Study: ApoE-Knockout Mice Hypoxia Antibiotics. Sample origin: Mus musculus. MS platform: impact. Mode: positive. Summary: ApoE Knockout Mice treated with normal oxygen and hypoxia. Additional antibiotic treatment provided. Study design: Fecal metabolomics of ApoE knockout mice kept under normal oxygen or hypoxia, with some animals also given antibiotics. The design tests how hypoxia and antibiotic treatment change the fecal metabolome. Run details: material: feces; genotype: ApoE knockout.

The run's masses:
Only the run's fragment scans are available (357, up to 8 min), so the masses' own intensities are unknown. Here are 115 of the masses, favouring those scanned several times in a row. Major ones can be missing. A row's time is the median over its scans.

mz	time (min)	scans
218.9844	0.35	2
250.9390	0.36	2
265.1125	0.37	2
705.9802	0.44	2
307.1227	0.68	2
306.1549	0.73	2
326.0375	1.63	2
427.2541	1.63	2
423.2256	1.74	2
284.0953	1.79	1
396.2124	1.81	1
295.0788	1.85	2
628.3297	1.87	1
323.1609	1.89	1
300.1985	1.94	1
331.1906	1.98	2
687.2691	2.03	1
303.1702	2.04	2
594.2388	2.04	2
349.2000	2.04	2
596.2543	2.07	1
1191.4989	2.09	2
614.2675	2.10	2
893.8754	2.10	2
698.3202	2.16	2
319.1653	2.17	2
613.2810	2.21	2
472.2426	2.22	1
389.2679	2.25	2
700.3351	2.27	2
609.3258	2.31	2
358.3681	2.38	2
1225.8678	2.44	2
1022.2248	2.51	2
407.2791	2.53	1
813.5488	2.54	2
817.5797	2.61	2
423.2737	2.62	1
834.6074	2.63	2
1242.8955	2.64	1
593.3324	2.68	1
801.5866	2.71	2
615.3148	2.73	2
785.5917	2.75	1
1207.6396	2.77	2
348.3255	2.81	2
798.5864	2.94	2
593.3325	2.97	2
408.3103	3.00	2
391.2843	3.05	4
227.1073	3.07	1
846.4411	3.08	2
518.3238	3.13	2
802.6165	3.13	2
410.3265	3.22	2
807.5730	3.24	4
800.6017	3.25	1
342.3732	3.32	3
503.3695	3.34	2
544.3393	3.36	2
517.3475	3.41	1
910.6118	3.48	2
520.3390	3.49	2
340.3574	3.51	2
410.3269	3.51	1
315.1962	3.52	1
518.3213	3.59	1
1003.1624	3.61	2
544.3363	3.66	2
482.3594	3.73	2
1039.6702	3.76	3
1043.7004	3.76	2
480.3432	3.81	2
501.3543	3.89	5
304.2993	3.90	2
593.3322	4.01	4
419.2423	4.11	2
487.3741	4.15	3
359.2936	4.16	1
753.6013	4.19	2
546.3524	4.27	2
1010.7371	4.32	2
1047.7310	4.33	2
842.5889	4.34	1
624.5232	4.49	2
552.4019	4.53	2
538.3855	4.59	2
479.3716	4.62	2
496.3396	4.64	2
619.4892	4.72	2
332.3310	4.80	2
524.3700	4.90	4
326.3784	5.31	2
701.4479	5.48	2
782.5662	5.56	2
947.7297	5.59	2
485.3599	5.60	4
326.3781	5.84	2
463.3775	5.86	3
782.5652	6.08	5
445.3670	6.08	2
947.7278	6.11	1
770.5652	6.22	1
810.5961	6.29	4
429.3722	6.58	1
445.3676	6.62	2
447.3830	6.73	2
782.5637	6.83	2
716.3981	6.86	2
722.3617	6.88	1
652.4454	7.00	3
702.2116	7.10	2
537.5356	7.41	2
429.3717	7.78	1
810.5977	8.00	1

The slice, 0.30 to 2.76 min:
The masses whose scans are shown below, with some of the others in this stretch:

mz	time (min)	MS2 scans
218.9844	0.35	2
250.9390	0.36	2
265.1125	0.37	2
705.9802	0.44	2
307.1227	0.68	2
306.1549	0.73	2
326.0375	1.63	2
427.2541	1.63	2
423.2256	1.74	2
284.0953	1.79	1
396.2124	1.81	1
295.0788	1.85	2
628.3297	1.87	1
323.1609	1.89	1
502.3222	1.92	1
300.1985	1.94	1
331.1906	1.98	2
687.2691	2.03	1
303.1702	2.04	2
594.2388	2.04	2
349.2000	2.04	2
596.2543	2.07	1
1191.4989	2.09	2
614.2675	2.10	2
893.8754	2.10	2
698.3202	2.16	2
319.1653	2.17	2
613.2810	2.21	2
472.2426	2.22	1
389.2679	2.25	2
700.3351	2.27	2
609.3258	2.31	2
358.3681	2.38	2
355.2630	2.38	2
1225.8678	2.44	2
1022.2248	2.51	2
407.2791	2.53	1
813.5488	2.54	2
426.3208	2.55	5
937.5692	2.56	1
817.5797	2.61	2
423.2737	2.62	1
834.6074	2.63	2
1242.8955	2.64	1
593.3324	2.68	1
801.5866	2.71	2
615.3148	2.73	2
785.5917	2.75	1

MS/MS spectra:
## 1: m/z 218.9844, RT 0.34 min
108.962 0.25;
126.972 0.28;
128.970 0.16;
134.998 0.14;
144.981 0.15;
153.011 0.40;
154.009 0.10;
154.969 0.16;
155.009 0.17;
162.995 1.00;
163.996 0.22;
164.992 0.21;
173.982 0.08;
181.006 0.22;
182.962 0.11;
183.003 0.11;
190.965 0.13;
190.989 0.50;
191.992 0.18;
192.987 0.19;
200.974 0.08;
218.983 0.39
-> Ion formula probably C11H4ClO3+. Much of the strong signal is not assigned to this ion.

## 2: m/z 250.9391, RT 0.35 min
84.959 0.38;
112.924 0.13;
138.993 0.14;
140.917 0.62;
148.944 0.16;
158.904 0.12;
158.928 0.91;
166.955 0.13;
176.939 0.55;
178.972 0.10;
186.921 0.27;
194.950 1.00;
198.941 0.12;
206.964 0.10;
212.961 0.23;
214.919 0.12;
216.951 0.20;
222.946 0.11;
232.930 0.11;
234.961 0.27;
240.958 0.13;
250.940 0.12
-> Reads as inorganic or metal-containing ion.

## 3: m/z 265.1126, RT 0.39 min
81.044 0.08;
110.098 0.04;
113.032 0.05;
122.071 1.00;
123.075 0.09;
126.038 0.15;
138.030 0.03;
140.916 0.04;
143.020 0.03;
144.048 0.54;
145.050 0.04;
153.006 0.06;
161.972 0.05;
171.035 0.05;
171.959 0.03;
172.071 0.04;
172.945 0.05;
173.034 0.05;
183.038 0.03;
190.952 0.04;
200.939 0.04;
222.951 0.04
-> Composition C12H17N4OS+; not identified further. This scan alone may not settle the call.
Fragment ions: 122.071 C6H8N3+; 126.038 C6H8NS+; 144.048 C6H10NOS+

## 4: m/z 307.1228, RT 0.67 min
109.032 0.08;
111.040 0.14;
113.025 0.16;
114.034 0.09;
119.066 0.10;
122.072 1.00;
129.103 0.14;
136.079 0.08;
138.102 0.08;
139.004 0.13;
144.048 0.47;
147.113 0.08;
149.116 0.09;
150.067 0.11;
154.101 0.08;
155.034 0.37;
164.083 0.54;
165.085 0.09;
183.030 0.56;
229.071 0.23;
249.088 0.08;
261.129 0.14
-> Likely formula C14H18N4O2S ([M+H]+, ion C14H19N4O2S+). This scan alone may not settle the call.
Fragment ions: 109.032 C3H9O2S+; 122.072 C6H8N3+; 129.103 C6H13N2O+; 136.079 C5H14NOS+; 138.102 C7H12N3+; 144.048 C6H10NOS+; 147.113 C6H15N2O2+; 150.067 C7H8N3O+; 164.083 C10H12O2+•
Chance of each structure for C14H19N4O2S [M]+: CC(=O)OCCc1sc[n+](Cc2cnc(C)nc2N)c1C (0.07); CC(=O)Nc1ccc(C[n+]2csc(CCO)c2C)c(N)n1 (0.06); other (0.87)

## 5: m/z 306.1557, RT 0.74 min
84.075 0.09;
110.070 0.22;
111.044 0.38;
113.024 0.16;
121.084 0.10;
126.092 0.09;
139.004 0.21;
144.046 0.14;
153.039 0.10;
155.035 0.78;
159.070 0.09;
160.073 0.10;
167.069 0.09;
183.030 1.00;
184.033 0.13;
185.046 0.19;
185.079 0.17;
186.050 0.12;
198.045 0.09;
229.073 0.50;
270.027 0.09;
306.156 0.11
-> Ion formula probably C13H24NO7+. This scan alone may not settle the call.

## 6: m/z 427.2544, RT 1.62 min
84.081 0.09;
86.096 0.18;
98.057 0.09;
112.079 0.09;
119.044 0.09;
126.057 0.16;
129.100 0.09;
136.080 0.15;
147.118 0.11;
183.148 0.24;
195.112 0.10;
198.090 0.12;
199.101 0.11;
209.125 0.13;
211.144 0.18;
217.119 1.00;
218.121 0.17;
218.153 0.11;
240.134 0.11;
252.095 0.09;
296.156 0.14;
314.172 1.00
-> Likely formula C20H34N4O6 ([M+H]+, ion C20H35N4O6+).
Fragment ions: 84.081 C5H10N+; 86.096 C5H12N+; 198.090 C10H14O4+•; 209.125 C6H17N4O4+; 217.119 C9H17N2O4+; 218.153 C12H18N4+•; 240.134 C11H18N3O3+; 314.172 C14H24N3O5+
Chance of each structure for C20H34N4O6 [M+H]+: CCC(C)C(N)C(=O)N1CCCC1C(=O)N1CCCC1C(=O)NC(C(=O)O)C(C)O (in silico) (0.11); CC(C)CC(N)C(=O)N1CCCC1C(=O)N1CCCC1C(=O)NC(C(=O)O)C(C)O (in silico) (0.03); other (0.86)

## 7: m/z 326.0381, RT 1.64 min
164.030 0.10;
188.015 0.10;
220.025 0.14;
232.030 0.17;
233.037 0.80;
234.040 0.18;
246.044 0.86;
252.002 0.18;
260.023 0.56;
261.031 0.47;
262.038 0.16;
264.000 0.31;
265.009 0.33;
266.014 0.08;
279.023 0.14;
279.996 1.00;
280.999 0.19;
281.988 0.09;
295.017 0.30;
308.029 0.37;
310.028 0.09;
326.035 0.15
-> [M+H]+ of C11H11N5O3S2, probably Urothion, CSc1c(C(O)CO)sc2nc3nc(N)[nH]c(=O)c3nc12.
Fragment ions: 232.030 C9H6N5OS+ (C2H6O2S lost); 233.037 C9H7N5OS+•; 246.044 C10H8N5OS+ (CH4O2S lost); 252.002 C8H6N5OS2+ (C3H6O2 lost); 260.023 C10H6N5O2S+; 265.009 C9H7N5OS2+•; 279.996 C9H6N5O2S2+ (C2H6O lost); 308.029 C11H10N5O2S2+ (H2O lost)
Chance of each structure for C11H11N5O3S2 [M+H]+: Urothion, CSc1c(C(O)CO)sc2nc3nc(N)[nH]c(=O)c3nc12 (0.77); other (0.23)

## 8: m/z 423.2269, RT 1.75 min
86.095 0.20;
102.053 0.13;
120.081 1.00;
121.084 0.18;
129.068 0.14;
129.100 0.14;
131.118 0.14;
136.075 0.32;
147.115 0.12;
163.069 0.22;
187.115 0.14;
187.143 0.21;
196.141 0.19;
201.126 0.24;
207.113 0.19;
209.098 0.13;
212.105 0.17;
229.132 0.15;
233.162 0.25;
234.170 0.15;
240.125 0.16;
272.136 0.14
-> Ion formula probably C25H31N2O4+.

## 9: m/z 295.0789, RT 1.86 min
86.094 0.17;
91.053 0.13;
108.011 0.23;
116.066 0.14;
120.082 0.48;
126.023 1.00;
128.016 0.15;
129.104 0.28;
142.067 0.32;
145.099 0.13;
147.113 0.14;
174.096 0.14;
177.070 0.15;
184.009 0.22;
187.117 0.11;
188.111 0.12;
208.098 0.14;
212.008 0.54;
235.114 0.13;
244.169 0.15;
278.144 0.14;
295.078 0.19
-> Ion formula probably C10H19N2O4S2+. This scan alone may not settle the call.
Fragment ions: 120.082 C8H10N+; 126.023 C2H8NO3S+; 128.016 C5H6NOS+; 147.113 C6H15N2O2+; 174.096 C8H16NOS+; 177.070 C6H13N2O2S+; 188.111 C9H18NOS+; 212.008 C8H8N2OS2+•; 295.078 C10H19N2O4S2+ (precursor)
Chance of each structure for C10H18N2O4S2 [M+H]+: CCC(C)C1=NC(C(=O)NCCS(=O)(=O)O)CS1 (0.26); other (0.74)

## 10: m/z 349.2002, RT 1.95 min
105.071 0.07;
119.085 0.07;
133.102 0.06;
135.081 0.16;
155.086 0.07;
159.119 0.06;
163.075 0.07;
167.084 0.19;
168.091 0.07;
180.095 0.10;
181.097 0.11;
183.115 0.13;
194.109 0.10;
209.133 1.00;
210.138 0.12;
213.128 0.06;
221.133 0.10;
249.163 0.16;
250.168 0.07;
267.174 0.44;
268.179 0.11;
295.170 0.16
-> Ion formula probably C20H29O5+. This scan alone may not settle the call.

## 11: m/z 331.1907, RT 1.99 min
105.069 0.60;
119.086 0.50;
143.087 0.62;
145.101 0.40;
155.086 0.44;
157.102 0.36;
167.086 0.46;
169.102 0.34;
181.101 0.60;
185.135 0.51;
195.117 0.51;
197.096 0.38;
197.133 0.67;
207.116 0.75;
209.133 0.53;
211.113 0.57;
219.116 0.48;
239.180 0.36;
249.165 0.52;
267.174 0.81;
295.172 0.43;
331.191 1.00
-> Ion formula probably C20H27O4+.
Fragment ions: 105.069 C8H9+; 119.086 C9H11+; 143.087 C11H11+; 145.101 C11H13+; 155.086 C12H11+; 157.102 C12H13+; 167.086 C13H11+; 169.102 C13H13+; 195.117 C15H15+; 197.096 C14H13O+; 197.133 C15H17+; 209.133 C16H17+; 211.113 C15H15O+; 239.180 C18H23+ (C2H4O4 lost); 249.165 C19H21+; 331.191 C20H27O4+ (precursor)

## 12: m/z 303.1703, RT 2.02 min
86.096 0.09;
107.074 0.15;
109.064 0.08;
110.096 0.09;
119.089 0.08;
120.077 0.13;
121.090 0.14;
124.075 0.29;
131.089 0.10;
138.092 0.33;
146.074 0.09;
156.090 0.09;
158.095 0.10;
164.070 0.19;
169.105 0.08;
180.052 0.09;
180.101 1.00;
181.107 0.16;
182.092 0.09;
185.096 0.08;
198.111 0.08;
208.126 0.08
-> Ion formula probably C17H23N2O3+. This scan alone may not settle the call.

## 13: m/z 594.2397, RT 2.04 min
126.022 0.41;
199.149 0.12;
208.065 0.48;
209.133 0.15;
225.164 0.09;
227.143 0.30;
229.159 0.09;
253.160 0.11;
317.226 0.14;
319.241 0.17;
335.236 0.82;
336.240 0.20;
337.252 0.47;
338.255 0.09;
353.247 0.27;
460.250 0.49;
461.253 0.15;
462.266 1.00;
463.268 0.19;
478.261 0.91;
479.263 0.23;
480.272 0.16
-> Ion formula probably C26H44NO10S2+. Likely class: Steroids and steroid derivatives.
Fragment ions: 126.022 C2H8NO3S+; 199.149 C15H19+; 208.065 C7H14NO4S+; 209.133 C16H17+; 225.164 C17H21+; 227.143 C16H19O+; 229.159 C16H21O+; 253.160 C18H21O+; 337.252 C24H33O+; 460.250 C23H40O7S+•; 480.272 C26H40O8+•

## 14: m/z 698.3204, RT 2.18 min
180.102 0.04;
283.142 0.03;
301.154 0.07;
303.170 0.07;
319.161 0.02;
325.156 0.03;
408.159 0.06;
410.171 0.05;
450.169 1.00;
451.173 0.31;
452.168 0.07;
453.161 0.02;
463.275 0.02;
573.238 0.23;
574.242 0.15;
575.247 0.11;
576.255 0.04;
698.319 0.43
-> Likely formula C35H47N5O8S ([M+H]+, ion C35H48N5O8S+).
Fragment ions: 180.102 C10H14NO2+; 408.159 C19H26N3O5S+; 573.238 C28H37N4O7S+; 576.255 C32H38N3O5S+; 698.319 C35H48N5O8S+ (precursor)
Chance of each structure for C35H47N5O8S [M+H]+: C=CC1=C(C)C(Cc2[nH]c(Cc3[nH]c(CC4NC(=O)C(CC)=C4C)c(C)c3CCC(=O)O)c(CCC(=O)NCCS(=O)(=O)O)c2C)NC1=O (in silico) (0.15); other (0.85)

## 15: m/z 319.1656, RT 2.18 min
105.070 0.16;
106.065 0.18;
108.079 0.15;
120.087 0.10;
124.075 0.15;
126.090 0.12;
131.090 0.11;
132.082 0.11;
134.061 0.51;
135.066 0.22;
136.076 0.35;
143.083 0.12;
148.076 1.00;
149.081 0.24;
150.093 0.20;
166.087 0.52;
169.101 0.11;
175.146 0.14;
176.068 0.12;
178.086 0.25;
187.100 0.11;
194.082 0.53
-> Ion formula probably C17H23N2O4+.
Fragment ions: 105.070 C8H9+; 106.065 C7H8N+; 124.075 C7H10NO+; 132.082 C9H10N+; 134.061 C8H8NO+; 136.076 C8H10NO+; 143.083 C6H11N2O2+; 148.076 C9H10NO+; 150.093 C9H12NO+; 166.087 C9H12NO2+; 169.101 C13H13+; 178.086 C10H12NO2+; 187.100 C12H13NO+•; 194.082 C10H12NO3+

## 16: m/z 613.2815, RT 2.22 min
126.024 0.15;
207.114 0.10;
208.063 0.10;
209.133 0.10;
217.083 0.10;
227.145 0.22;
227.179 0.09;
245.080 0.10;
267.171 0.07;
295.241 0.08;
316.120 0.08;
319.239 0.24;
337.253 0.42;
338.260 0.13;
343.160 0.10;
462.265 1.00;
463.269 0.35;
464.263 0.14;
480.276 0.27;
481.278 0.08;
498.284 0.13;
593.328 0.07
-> [M+NH4]+ of C26H45NO10S2; a weak lead is 3-Sulfocholyltaurine, CC(CCC(=O)NCCS(=O)(=O)O)C1CCC2C3C(O)CC4CC(OS(=O)(=O)O)CCC4(C)C3CC(O)C12C or something close to it. Likely class: Steroids and steroid derivatives.
Fragment ions: 207.114 C11H15N2O2+; 245.080 C6H17N2O6S+; 267.171 C14H23N2O3+; 319.239 C19H31N2O2+; 338.260 C24H34O+•; 498.284 C26H42O9+•
Chance of each structure for C26H45NO10S2 [M+NH4]+: 3-Sulfocholyltaurine, CC(CCC(=O)NCCS(=O)(=O)O)C1CCC2C3C(O)CC4CC(OS(=O)(=O)O)CCC4(C)C3CC(O)C12C (0.27); CC(CCC(=O)NCCS(=O)(=O)O)C1CCC2C3C(OS(=O)(=O)O)CC4CC(O)CCC4(C)C3CC(O)C12C (0.14); CC(CCC(=O)NCCS(=O)(=O)O)C1CCC2C3C(O)CC4CC(O)CCC4(C)C3CC(OS(=O)(=O)O)C12C (in silico) (0.03); other (0.56)

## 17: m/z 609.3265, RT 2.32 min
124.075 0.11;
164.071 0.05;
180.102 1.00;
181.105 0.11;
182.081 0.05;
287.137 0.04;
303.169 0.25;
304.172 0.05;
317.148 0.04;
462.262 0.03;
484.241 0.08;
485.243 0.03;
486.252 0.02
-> Likely formula C33H44N4O7 ([M+H]+, ion C33H45N4O7+).
Fragment ions: 124.075 C7H10NO+; 164.071 C9H10NO2+; 180.102 C10H14NO2+; 182.081 C9H12NO3+

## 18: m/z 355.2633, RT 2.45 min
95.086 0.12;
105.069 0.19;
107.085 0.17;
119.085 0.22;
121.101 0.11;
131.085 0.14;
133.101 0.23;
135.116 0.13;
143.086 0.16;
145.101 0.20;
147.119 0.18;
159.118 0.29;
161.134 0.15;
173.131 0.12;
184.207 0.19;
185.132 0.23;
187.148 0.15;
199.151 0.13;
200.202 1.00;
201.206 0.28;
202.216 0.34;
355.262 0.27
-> Composition C24H35O2+; not identified further. This scan alone may not settle the call.

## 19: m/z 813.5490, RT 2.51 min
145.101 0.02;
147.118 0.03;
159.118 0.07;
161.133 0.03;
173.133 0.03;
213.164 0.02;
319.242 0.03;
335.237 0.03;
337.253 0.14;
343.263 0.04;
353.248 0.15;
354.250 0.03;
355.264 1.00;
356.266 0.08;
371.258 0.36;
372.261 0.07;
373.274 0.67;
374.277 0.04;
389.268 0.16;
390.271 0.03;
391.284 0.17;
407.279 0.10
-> Ion formula probably C48H77O10+. This scan alone may not settle the call.
Fragment ions: 159.118 C12H15+; 337.253 C24H33O+; 353.248 C24H33O2+; 355.264 C24H35O2+; 371.258 C24H35O3+; 373.274 C24H37O3+; 389.268 C24H37O4+; 391.284 C24H39O4+; 407.279 C24H39O5+
Chance of each structure for C24H38O5 [2M+H]+: CC(CCC(=O)O)C1CCC2C3C(O)C(=O)C4CC(O)CCC4(C)C3CCC12C (0.11); other (0.89)

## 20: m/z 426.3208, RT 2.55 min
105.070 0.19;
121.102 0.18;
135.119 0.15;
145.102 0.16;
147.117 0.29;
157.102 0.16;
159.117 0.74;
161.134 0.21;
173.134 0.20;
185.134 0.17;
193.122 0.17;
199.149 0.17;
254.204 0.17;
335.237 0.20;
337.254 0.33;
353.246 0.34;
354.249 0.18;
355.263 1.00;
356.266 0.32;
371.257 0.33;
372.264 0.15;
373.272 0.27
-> [M+NH4]+ of C24H40O5; best candidate, uncertain: Muricholic acid, CC(CCC(=O)O)C1CCC2C3C(O)C(O)C4CC(O)CCC4(C)C3CCC12C. Likely class: Steroids and steroid derivatives.
Fragment ions: 105.070 C8H9+; 121.102 C9H13+; 145.102 C11H13+; 147.117 C11H15+; 157.102 C12H13+; 159.117 C12H15+; 161.134 C12H17+; 185.134 C14H17+; 193.122 C12H17O2+; 199.149 C15H19+; 337.254 C24H33O+; 355.263 C24H35O2+
Chance of each structure for C24H40O5 [M+NH4]+: Muricholic acid, CC(CCC(=O)O)C1CCC2C3C(O)C(O)C4CC(O)CCC4(C)C3CCC12C (0.69); CC(CCC(=O)O)C1CCC2C3C(O)CC4CC(O)CCC4(C)C3C(O)CC12C (0.05); other (0.26)

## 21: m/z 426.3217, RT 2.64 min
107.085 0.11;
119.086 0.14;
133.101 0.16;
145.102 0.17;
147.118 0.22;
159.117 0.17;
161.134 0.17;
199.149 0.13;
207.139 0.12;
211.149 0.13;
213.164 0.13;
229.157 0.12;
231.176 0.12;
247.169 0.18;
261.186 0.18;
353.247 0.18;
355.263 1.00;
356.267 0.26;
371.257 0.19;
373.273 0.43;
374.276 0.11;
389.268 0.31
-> Likely formula C24H40O5 ([M+NH4]+, ion C24H44NO5+). Likely class: Steroids and steroid derivatives.
Fragment ions: 107.085 C8H11+; 119.086 C9H11+; 133.101 C10H13+; 145.102 C11H13+; 147.118 C11H15+; 159.117 C12H15+; 161.134 C12H17+; 199.149 C15H19+; 207.139 C13H19O2+; 211.149 C16H19+; 213.164 C16H21+; 231.176 C16H23O+; 355.263 C24H35O2+; 373.273 C24H37O3+ (2 H2O + NH3 lost)
Chance of each structure for C24H40O5 [M+NH4]+: avicholic acid, CC(CCC(=O)O)C1C(O)CC2C3C(O)CC4CC(O)CCC4(C)C3CCC21C (0.18); cholic acid, CC(CCC(=O)O)C1CCC2C3C(O)CC4CC(O)CCC4(C)C3CC(O)C12C (0.12); 1beta,3alpha,7alpha-Trihydroxy-5beta-cholan-24-oic Acid, CC(CCC(=O)O)C1CCC2C3C(O)CC4CC(O)CC(O)C4(C)C3CCC12C (0.06); CC(CCC(=O)O)C1CCC2C3C(O)CC4CC(O)CCC4(C)C3C(O)CC12C (0.03); other (0.61)

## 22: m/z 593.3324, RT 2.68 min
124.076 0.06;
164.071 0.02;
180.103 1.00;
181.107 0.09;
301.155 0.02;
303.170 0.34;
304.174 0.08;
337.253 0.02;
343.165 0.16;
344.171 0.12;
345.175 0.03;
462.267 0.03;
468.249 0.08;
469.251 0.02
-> [M+H]+ of C33H44N4O6; best candidate, uncertain: Urobilinogen, CCC1=C(C)C(Cc2[nH]c(Cc3[nH]c(CC4NC(=O)C(C)=C4CC)c(C)c3CCC(=O)O)c(CCC(=O)O)c2C)NC1=O.
Fragment ions: 124.076 C7H10NO+; 180.103 C10H14NO2+; 303.170 C17H23N2O3+; 343.165 C19H23N2O4+; 344.171 C14H24N4O6+•; 468.249 C26H34N3O5+
Chance of each structure for C33H44N4O6 [M+H]+: Urobilinogen, CCC1=C(C)C(Cc2[nH]c(Cc3[nH]c(CC4NC(=O)C(C)=C4CC)c(C)c3CCC(=O)O)c(CCC(=O)O)c2C)NC1=O (0.69); CCC1=C(C)C(Cc2[nH]c(Cc3[nH]c(CC4NC(=O)C(CC)=C4C)c(C)c3CCC(=O)O)c(CCC(=O)O)c2C)NC1=O (0.06); other (0.25)

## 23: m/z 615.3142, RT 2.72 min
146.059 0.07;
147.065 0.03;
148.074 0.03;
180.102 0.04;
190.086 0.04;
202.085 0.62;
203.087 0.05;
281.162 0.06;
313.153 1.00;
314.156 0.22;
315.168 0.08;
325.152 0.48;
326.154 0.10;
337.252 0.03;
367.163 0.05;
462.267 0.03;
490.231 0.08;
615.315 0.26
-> Comes out with scan 22, and together they fit one molecule, C33H44N4O6, as [M+H]+ there and [M+Na]+ here. [M+Na]+ of C33H44N4O6, probably Urobilinogen, CCC1=C(C)C(Cc2[nH]c(Cc3[nH]c(CC4NC(=O)C(C)=C4CC)c(C)c3CCC(=O)O)c(CCC(=O)O)c2C)NC1=O. Likely class: Tetrapyrroles and derivatives.
Fragment ions: 146.059 C7H9NNaO+; 180.102 C10H14NO2+; 202.085 C10H13NNaO2+; 281.162 C13H21N4O3+; 490.231 C26H33N3NaO5+; 615.315 C33H44N4NaO6+ (precursor)
Chance of each structure for C33H44N4O6 [M+Na]+: Urobilinogen, CCC1=C(C)C(Cc2[nH]c(Cc3[nH]c(CC4NC(=O)C(C)=C4CC)c(C)c3CCC(=O)O)c(CCC(=O)O)c2C)NC1=O (0.71); CCC1=C(C)C(Cc2[nH]c(Cc3[nH]c(CC4NC(=O)C(CC)=C4C)c(C)c3CCC(=O)O)c(CCC(=O)O)c2C)NC1=O (0.08); other (0.21)

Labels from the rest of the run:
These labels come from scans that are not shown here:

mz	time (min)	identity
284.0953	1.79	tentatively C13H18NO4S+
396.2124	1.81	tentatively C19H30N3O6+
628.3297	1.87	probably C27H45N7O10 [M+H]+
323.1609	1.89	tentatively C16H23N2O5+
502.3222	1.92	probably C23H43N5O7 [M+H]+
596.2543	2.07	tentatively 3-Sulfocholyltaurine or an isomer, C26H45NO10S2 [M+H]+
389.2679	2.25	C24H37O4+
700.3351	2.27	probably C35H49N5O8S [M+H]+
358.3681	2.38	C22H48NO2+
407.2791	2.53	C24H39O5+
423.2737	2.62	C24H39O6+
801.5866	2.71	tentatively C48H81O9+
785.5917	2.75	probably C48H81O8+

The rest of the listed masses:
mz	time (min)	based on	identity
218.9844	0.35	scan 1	tentatively C11H4ClO3+ (the spectrum may be mixed)
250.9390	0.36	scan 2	probably an inorganic or metal-containing ion
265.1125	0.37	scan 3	probably C12H17N4OS+
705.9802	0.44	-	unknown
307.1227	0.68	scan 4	probably C14H18N4O2S [M+H]+
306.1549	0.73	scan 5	tentatively C13H24NO7+
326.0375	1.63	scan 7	likely Urothion, C11H11N5O3S2 [M+H]+
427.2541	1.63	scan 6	probably C20H34N4O6 [M+H]+
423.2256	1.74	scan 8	tentatively C25H31N2O4+
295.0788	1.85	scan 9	tentatively C10H19N2O4S2+
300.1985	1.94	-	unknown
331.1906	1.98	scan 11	tentatively C20H27O4+
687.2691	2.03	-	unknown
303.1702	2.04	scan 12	tentatively C17H23N2O3+
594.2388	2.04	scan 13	tentatively C26H44NO10S2+
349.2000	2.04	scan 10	tentatively C20H29O5+
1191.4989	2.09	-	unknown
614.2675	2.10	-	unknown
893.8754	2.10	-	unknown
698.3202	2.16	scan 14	probably C35H47N5O8S [M+H]+
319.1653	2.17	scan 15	tentatively C17H23N2O4+
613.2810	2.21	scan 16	tentatively 3-Sulfocholyltaurine or an isomer, C26H45NO10S2 [M+NH4]+
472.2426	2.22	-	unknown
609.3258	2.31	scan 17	probably C33H44N4O7 [M+H]+
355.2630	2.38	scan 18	probably C24H35O2+
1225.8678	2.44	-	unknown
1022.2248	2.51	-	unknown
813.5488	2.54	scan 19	tentatively C48H77O10+
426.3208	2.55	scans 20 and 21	tentatively Muricholic acid, C24H40O5 [M+NH4]+
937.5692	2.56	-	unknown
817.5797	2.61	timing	probably [2M+H]+ of the molecule that gives 426.3208 (tentatively Muricholic acid)
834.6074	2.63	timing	probably [2M+NH4]+ of the molecule that gives 426.3208 (tentatively Muricholic acid)
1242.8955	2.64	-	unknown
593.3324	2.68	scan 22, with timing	probably [M+H]+ of the molecule that gives 615.3148 (likely Urobilinogen)
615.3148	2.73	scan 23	likely Urobilinogen, C33H44N4O6 [M+Na]+

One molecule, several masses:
- At 2.55 min, 3 masses probably come from one molecule, tentatively Muricholic acid (C24H40O5): 426.3208 [M+NH4]+, 817.5797 [2M+H]+ and 834.6074 [2M+NH4]+.
- At 2.73 min, 2 masses probably come from one molecule, likely Urobilinogen (C33H44N4O6): 615.3148 [M+Na]+ and 593.3324 [M+H]+.